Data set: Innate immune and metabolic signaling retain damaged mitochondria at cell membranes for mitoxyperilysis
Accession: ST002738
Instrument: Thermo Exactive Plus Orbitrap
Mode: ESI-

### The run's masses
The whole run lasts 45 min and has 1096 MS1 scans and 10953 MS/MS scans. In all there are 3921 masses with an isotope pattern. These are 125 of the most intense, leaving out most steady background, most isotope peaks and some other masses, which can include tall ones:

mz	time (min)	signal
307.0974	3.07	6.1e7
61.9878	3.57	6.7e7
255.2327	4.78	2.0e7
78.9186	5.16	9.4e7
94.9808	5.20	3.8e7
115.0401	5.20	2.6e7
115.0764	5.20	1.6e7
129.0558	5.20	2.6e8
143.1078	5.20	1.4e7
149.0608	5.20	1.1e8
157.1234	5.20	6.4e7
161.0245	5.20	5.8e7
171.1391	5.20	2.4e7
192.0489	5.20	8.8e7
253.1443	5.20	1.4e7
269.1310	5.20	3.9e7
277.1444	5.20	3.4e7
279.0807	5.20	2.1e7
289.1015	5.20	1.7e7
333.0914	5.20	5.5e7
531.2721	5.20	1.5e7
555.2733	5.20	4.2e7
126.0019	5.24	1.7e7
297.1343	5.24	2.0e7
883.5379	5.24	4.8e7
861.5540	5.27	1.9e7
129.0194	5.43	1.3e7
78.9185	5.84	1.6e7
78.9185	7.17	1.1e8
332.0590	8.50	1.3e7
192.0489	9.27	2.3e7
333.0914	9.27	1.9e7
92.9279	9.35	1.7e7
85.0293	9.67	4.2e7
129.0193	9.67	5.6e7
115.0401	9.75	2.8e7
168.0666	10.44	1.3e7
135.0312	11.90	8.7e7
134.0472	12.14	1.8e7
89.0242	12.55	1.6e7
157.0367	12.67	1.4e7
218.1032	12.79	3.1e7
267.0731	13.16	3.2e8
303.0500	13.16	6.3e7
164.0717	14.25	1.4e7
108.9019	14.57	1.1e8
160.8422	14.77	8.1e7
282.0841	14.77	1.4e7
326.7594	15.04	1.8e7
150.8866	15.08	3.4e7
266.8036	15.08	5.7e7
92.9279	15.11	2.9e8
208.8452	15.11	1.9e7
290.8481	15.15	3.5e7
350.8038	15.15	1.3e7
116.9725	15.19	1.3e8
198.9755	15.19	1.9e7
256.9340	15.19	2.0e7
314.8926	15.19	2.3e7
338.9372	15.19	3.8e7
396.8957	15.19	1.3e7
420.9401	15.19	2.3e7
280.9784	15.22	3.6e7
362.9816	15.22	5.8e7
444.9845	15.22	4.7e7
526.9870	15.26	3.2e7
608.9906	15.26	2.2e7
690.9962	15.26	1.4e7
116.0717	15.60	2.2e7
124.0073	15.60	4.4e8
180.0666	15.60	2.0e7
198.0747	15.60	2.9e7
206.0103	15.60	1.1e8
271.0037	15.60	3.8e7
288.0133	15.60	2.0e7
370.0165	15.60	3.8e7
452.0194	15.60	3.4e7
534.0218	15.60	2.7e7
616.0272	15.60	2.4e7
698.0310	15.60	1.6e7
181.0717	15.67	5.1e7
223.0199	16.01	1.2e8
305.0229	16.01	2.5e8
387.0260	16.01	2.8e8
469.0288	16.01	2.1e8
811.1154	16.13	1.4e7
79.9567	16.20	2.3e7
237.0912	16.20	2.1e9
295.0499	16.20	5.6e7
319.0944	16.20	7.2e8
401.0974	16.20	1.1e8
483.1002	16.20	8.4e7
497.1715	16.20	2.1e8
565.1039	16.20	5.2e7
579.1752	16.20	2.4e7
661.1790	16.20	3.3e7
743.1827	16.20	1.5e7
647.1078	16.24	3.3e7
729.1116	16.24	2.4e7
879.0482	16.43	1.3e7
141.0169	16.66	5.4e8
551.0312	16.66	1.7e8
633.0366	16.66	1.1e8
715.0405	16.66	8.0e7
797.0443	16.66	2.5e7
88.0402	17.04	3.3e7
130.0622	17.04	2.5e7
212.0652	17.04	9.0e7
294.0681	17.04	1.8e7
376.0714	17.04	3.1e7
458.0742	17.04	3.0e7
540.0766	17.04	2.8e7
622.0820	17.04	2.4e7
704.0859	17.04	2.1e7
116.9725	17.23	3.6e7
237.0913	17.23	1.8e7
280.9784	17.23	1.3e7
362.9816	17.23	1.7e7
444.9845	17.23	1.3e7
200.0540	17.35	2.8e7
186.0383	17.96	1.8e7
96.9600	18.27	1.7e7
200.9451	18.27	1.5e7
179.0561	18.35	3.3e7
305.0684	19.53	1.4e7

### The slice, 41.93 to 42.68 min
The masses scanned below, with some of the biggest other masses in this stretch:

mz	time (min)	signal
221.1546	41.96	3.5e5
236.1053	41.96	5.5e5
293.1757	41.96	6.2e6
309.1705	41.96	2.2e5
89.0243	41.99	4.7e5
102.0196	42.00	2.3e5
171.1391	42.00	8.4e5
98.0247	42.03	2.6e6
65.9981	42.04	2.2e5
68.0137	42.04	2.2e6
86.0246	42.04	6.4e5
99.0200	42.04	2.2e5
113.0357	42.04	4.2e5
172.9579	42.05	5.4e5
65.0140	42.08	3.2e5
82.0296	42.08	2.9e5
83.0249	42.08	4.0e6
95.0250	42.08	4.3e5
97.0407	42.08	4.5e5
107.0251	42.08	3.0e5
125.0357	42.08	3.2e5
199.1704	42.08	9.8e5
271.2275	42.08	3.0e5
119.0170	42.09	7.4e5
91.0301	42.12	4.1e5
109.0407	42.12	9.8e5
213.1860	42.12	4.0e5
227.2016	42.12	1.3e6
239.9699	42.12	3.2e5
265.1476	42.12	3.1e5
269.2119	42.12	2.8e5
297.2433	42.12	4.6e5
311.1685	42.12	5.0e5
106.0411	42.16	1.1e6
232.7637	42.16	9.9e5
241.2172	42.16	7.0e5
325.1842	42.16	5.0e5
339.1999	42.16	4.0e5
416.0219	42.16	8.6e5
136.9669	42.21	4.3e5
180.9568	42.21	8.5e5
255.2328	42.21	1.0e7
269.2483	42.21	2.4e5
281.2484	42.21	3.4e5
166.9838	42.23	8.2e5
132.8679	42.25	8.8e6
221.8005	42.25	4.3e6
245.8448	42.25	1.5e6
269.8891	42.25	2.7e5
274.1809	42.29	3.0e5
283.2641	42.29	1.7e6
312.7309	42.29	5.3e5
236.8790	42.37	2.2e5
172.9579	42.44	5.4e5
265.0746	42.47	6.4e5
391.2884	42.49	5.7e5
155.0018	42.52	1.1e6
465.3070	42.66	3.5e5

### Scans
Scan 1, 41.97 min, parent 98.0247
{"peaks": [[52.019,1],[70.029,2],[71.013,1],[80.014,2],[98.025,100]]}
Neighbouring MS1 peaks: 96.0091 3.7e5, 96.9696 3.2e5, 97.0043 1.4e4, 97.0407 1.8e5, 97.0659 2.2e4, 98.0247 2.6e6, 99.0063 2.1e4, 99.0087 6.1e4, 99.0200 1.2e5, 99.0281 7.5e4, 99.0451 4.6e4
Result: Composition C4H4NO2-; not identified further.
Assigned peaks:
- 98.025: C4H4NO2- (precursor)
- 80.014: C4H2NO- loss of H2O
- 71.013: C3H3O2- loss of HCN
- 70.029: C3H4NO- loss of CO
- 52.019: C3H2N- loss of CH2O2

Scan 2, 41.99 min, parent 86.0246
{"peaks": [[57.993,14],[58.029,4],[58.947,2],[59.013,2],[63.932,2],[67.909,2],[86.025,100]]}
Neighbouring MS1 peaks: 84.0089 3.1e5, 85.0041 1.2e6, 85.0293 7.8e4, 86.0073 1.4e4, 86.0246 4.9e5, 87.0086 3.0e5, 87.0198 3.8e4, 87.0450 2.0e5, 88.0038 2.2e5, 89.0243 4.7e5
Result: Ion formula probably C3H4NO2-.
Assigned peaks:
- 86.025: C3H4NO2- (precursor)
- 59.013: C2H3O2- loss of HCN
- 58.029: C2H4NO- loss of CO
- 57.993: CNO2- loss of C2H4

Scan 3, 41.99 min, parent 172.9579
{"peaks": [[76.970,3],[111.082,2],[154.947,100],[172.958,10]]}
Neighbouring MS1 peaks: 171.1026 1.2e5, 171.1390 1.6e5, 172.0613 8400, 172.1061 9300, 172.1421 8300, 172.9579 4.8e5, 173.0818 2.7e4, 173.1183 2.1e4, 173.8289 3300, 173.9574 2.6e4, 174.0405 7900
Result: Reads as inorganic or metal-containing ion.

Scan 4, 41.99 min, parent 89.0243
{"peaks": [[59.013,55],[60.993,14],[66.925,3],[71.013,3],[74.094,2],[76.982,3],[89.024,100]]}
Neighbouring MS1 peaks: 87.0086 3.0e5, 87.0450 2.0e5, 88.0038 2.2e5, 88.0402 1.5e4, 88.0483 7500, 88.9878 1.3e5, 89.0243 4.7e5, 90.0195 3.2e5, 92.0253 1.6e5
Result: C3H5O3-; most likely C3H6O3 as [M-H]-. No structure assigned.
Chance of each structure for C3H6O3 [M-H]-:
- 3-hydroxypropionic acid, O=C(O)CCO 0.49
- Dihydroxyacetone, O=C(CO)CO 0.14
- oxetane-2,2-diol, OC1(O)CCO1 0.03
- something else 0.34
Assigned peaks:
- 89.024: C3H5O3- (precursor)
- 71.013: C3H3O2- loss of H2O
- 60.993: CHO3- loss of C2H4
- 59.013: C2H3O2- loss of CH2O

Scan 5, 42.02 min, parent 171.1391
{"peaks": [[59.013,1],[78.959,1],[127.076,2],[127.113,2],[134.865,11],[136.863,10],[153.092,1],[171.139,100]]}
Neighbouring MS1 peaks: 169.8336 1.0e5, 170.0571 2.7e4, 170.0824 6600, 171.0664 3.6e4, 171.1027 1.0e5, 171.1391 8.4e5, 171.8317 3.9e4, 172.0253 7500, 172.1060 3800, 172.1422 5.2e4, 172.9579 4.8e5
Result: Reads as inorganic or metal-containing ion.

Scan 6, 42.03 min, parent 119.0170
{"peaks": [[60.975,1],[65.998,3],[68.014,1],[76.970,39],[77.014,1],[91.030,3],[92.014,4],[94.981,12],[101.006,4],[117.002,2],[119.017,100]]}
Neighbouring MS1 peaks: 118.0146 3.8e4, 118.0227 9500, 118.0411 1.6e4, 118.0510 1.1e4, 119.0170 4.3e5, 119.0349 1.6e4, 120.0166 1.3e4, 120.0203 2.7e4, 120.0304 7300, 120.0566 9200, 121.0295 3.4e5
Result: Reads as inorganic or metal-containing ion.

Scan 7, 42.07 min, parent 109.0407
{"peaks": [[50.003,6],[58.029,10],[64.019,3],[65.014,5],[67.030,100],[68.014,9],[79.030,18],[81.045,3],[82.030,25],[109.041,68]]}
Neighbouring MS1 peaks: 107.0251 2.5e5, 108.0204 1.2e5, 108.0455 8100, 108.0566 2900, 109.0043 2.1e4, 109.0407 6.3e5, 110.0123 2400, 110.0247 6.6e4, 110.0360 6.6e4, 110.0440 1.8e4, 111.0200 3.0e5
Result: C5H5N2O-; most likely C5H6N2O as [M-H]-. No structure assigned.
Chance of each structure for C5H6N2O [M-H]-:
- N-[(Z)-2-cyanoethenyl]acetamide, CC(=O)NC=CC#N 0.30
- N-(1-cyanoethenyl)acetamide, C=C(C#N)NC(C)=O 0.12
- 1-Acetylimidazole, CC(=O)n1ccnc1 0.04
- something else 0.54
Assigned peaks:
- 109.041: C5H5N2O- (precursor)
- 82.030: C4H4NO- loss of HCN
- 79.030: C4H3N2- loss of CH2O
- 68.014: C3H2NO- loss of C2H3N
- 67.030: C3H3N2- loss of C2H2O
- 65.014: C3HN2- loss of C2H4O
- 50.003: C3N- loss of C2H5NO

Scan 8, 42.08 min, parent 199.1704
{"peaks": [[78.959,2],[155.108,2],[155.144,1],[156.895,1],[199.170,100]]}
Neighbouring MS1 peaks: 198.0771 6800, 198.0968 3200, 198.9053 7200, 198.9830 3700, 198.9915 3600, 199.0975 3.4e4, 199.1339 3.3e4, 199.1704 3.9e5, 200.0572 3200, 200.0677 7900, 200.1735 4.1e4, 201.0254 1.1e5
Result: C12H23O2-; most likely C12H24O2 as [M-H]-. No structure assigned.

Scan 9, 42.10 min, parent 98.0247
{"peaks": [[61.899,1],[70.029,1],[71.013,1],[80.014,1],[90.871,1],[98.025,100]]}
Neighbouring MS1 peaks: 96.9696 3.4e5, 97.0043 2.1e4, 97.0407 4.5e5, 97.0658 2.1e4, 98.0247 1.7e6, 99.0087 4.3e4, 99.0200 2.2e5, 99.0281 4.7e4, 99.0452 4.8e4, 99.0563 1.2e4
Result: Composition C4H4NO2-; not identified further.
Assigned peaks:
- 98.025: C4H4NO2- (precursor)
- 80.014: C4H2NO- loss of H2O
- 71.013: C3H3O2- loss of HCN
- 70.029: C3H4NO- loss of CO

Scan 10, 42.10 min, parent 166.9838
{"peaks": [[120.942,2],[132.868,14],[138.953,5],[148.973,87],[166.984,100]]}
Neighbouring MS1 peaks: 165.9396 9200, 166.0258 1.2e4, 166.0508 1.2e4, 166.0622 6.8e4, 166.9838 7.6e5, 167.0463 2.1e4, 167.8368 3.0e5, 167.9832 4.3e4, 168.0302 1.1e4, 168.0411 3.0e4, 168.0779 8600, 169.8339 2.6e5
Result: Likely iron adduct ion: FeC3H11O2S-.

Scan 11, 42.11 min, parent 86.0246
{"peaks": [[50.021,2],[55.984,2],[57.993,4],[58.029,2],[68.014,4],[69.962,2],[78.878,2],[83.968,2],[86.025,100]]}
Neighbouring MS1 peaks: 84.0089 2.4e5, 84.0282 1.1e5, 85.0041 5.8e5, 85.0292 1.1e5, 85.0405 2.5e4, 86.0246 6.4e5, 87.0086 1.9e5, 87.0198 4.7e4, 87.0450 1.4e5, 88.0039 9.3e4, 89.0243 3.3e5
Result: C3H4NO2-; most likely C3H5NO2 as [M-H]-. No structure assigned.
Chance of each structure for C3H5NO2 [M-H]-:
- Dehydroalanine, C=C(N)C(=O)O 0.46
- hydroxy prop-2-enimidate, C=CC(=N)OO 0.05
- 2-amino-3-methylideneoxiran-2-ol, C=C1OC1(N)O 0.04
- something else 0.45
Assigned peaks:
- 86.025: C3H4NO2- (precursor)
- 68.014: C3H2NO- loss of H2O
- 58.029: C2H4NO- loss of CO
- 57.993: CNO2- loss of C2H4

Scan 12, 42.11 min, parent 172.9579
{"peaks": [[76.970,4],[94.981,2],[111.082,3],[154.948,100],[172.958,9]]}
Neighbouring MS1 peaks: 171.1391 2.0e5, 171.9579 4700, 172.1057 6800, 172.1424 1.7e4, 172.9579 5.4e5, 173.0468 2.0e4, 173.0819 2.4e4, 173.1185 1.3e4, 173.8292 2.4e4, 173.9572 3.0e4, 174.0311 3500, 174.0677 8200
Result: Reads as inorganic or metal-containing ion.

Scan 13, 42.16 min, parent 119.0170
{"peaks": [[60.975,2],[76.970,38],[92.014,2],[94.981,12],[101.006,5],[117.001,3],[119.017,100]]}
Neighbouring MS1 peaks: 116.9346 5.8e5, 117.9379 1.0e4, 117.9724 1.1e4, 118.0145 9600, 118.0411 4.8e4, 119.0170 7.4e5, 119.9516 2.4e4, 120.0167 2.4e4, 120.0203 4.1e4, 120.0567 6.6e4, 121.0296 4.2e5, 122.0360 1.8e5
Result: Reads as inorganic or metal-containing ion.

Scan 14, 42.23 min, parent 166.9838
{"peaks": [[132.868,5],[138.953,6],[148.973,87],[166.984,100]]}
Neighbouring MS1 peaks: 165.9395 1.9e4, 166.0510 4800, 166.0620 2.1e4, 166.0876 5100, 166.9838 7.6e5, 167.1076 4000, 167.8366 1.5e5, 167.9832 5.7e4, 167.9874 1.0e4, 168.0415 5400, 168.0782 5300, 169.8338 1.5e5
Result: Likely iron adduct ion: FeC3H11O2S-. This scan alone may not settle the call.

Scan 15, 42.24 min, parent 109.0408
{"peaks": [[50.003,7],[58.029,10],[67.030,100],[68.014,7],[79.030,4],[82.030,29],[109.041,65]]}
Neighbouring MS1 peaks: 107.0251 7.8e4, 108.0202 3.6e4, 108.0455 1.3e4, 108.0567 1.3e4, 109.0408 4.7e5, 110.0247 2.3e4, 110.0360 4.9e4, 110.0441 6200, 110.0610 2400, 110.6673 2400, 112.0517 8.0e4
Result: C5H5N2O-; most likely C5H6N2O as [M-H]-. No structure assigned.
Chance of each structure for C5H6N2O [M-H]-:
- N-[(Z)-2-cyanoethenyl]acetamide, CC(=O)NC=CC#N 0.31
- N-(1-cyanoethenyl)acetamide, C=C(C#N)NC(C)=O 0.12
- 1-Acetylimidazole, CC(=O)n1ccnc1 0.04
- something else 0.53
Assigned peaks:
- 109.041: C5H5N2O- (precursor)
- 82.030: C4H4NO- loss of HCN
- 68.014: C3H2NO- loss of C2H3N
- 67.030: C3H3N2- loss of C2H2O
- 50.003: C3N- loss of C2H5NO

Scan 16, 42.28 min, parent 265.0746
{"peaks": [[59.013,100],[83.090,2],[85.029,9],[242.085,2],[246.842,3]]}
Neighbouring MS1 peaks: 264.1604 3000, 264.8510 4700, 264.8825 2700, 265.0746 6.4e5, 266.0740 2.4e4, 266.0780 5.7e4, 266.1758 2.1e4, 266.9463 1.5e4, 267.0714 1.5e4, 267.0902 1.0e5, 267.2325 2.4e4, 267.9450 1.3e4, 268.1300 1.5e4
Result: Ion formula probably C10H17O6S-. This scan alone may not settle the call.
Assigned peaks:
- 85.029: C4H5O2-
- 59.013: C2H3O2-

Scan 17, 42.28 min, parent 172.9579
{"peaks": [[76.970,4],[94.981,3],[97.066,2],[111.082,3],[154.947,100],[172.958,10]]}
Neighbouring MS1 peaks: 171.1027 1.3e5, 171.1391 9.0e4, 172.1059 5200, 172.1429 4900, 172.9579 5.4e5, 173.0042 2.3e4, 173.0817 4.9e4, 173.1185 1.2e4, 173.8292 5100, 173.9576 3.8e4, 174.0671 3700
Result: Reads as inorganic or metal-containing ion.

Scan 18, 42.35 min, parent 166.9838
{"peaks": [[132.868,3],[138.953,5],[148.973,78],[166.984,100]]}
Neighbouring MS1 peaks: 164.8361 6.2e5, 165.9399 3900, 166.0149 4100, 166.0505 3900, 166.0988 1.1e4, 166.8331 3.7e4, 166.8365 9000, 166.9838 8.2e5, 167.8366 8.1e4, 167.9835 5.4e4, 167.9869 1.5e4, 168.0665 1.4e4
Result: Likely iron adduct ion: FeC3H11O2S-.

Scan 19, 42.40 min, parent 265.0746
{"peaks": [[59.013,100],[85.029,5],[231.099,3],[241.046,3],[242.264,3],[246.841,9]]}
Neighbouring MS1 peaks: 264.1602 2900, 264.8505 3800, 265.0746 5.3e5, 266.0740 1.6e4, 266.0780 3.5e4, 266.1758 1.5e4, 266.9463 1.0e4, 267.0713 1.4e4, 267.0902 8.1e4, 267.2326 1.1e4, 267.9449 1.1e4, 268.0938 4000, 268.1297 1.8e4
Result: Ion formula probably C10H17O6S-. This scan alone may not settle the call.
Assigned peaks:
- 85.029: C4H5O2-
- 59.013: C2H3O2-

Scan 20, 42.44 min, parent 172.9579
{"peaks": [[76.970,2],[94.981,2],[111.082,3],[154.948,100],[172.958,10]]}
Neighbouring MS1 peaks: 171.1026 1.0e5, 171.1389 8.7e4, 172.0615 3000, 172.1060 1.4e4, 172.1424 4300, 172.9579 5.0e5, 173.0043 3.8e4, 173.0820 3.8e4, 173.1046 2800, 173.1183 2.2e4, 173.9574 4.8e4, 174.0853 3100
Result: Reads as inorganic or metal-containing ion.

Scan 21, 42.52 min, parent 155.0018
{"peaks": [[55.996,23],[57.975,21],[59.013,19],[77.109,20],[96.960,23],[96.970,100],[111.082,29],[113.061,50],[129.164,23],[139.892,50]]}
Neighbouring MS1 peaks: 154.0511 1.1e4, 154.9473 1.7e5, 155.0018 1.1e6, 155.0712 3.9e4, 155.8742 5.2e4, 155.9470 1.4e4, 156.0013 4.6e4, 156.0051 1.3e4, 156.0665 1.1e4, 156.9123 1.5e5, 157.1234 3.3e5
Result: Low-mass fragments fit 59.013 C2H3O2-.

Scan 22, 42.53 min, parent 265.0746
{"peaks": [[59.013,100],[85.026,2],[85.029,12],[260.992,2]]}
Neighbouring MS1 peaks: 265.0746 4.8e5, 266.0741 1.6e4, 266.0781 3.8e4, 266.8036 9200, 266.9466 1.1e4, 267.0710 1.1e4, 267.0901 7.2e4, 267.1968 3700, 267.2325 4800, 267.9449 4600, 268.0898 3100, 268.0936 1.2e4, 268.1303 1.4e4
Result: Ranked ion formulas (unconfirmed): C10H17O6S-, score 0.60; C12H14N2O3P-, score 0.16; C13H14ClN2O2-, score 0.10. Top candidate: [M-H]- of C10H18O6S. Under C10H17O6S-: fragments: 85.029 C4H5O2-, 59.013 C2H3O2-.

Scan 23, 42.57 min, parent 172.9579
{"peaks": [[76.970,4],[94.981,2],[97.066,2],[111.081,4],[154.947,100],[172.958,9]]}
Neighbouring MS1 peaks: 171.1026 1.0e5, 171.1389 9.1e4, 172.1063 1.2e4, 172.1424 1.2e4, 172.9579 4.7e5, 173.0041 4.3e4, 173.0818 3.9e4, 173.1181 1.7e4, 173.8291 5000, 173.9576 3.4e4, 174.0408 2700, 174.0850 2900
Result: Reads as inorganic or metal-containing ion.

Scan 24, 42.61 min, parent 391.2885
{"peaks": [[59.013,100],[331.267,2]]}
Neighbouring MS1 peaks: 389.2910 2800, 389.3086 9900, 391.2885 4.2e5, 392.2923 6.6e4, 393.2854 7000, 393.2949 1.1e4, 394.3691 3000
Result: Low-mass fragments fit 59.013 C2H3O2-. Ranked ion formulas (unconfirmed): C21H43O4S-, score 0.49.

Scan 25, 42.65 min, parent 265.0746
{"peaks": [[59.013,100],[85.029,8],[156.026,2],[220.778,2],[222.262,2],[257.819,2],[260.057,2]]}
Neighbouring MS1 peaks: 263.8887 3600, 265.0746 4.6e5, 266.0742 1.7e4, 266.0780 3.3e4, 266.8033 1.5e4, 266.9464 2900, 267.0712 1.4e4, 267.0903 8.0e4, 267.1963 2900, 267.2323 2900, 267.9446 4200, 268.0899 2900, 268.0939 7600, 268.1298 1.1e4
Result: Low-mass fragments fit 85.029 C4H5O2-, 59.013 C2H3O2-. Ranked ion formulas (unconfirmed): C13H14ClN2O2-, score 0.16.

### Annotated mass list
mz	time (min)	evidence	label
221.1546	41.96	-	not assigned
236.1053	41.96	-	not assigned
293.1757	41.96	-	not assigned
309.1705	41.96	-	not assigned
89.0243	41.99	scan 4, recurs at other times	probably C3H6O3 [M-H]- (perhaps background, or a peak's tail)
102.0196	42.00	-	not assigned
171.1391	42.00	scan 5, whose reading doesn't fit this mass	not assigned
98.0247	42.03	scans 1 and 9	C4H4NO2-
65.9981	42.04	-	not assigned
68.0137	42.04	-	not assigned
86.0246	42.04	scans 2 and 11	probably C3H5NO2 [M-H]-
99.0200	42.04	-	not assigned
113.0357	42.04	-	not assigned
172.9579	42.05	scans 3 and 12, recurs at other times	probably an inorganic or metal-containing ion (perhaps background, or a peak's tail)
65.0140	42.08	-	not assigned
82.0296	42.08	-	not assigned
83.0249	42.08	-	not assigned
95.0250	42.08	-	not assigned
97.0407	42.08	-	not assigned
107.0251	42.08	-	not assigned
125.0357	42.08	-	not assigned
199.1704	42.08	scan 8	probably C12H24O2 [M-H]-
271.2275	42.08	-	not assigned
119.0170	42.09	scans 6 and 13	probably an inorganic or metal-containing ion
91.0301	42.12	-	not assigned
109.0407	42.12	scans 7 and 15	probably C5H6N2O [M-H]-
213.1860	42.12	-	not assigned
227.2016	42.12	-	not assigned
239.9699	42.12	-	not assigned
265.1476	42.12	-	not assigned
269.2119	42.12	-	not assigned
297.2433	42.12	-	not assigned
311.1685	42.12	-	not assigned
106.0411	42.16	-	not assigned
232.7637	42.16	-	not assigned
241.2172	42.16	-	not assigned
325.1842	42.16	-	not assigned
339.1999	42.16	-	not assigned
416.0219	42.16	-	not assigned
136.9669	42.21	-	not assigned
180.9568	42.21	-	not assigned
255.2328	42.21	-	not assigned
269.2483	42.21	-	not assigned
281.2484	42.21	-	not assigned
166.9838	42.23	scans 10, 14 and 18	probably an iron adduct ion
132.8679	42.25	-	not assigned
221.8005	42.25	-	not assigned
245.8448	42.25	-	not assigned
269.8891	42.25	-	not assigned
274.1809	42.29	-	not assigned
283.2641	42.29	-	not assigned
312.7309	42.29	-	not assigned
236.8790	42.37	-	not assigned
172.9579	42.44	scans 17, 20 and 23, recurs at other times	probably an inorganic or metal-containing ion (perhaps background, or a peak's tail)
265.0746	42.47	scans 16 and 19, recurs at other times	tentatively C10H17O6S- (perhaps background, or a peak's tail)
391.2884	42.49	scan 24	not assigned
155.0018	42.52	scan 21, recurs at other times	not assigned (perhaps background, or a peak's tail)
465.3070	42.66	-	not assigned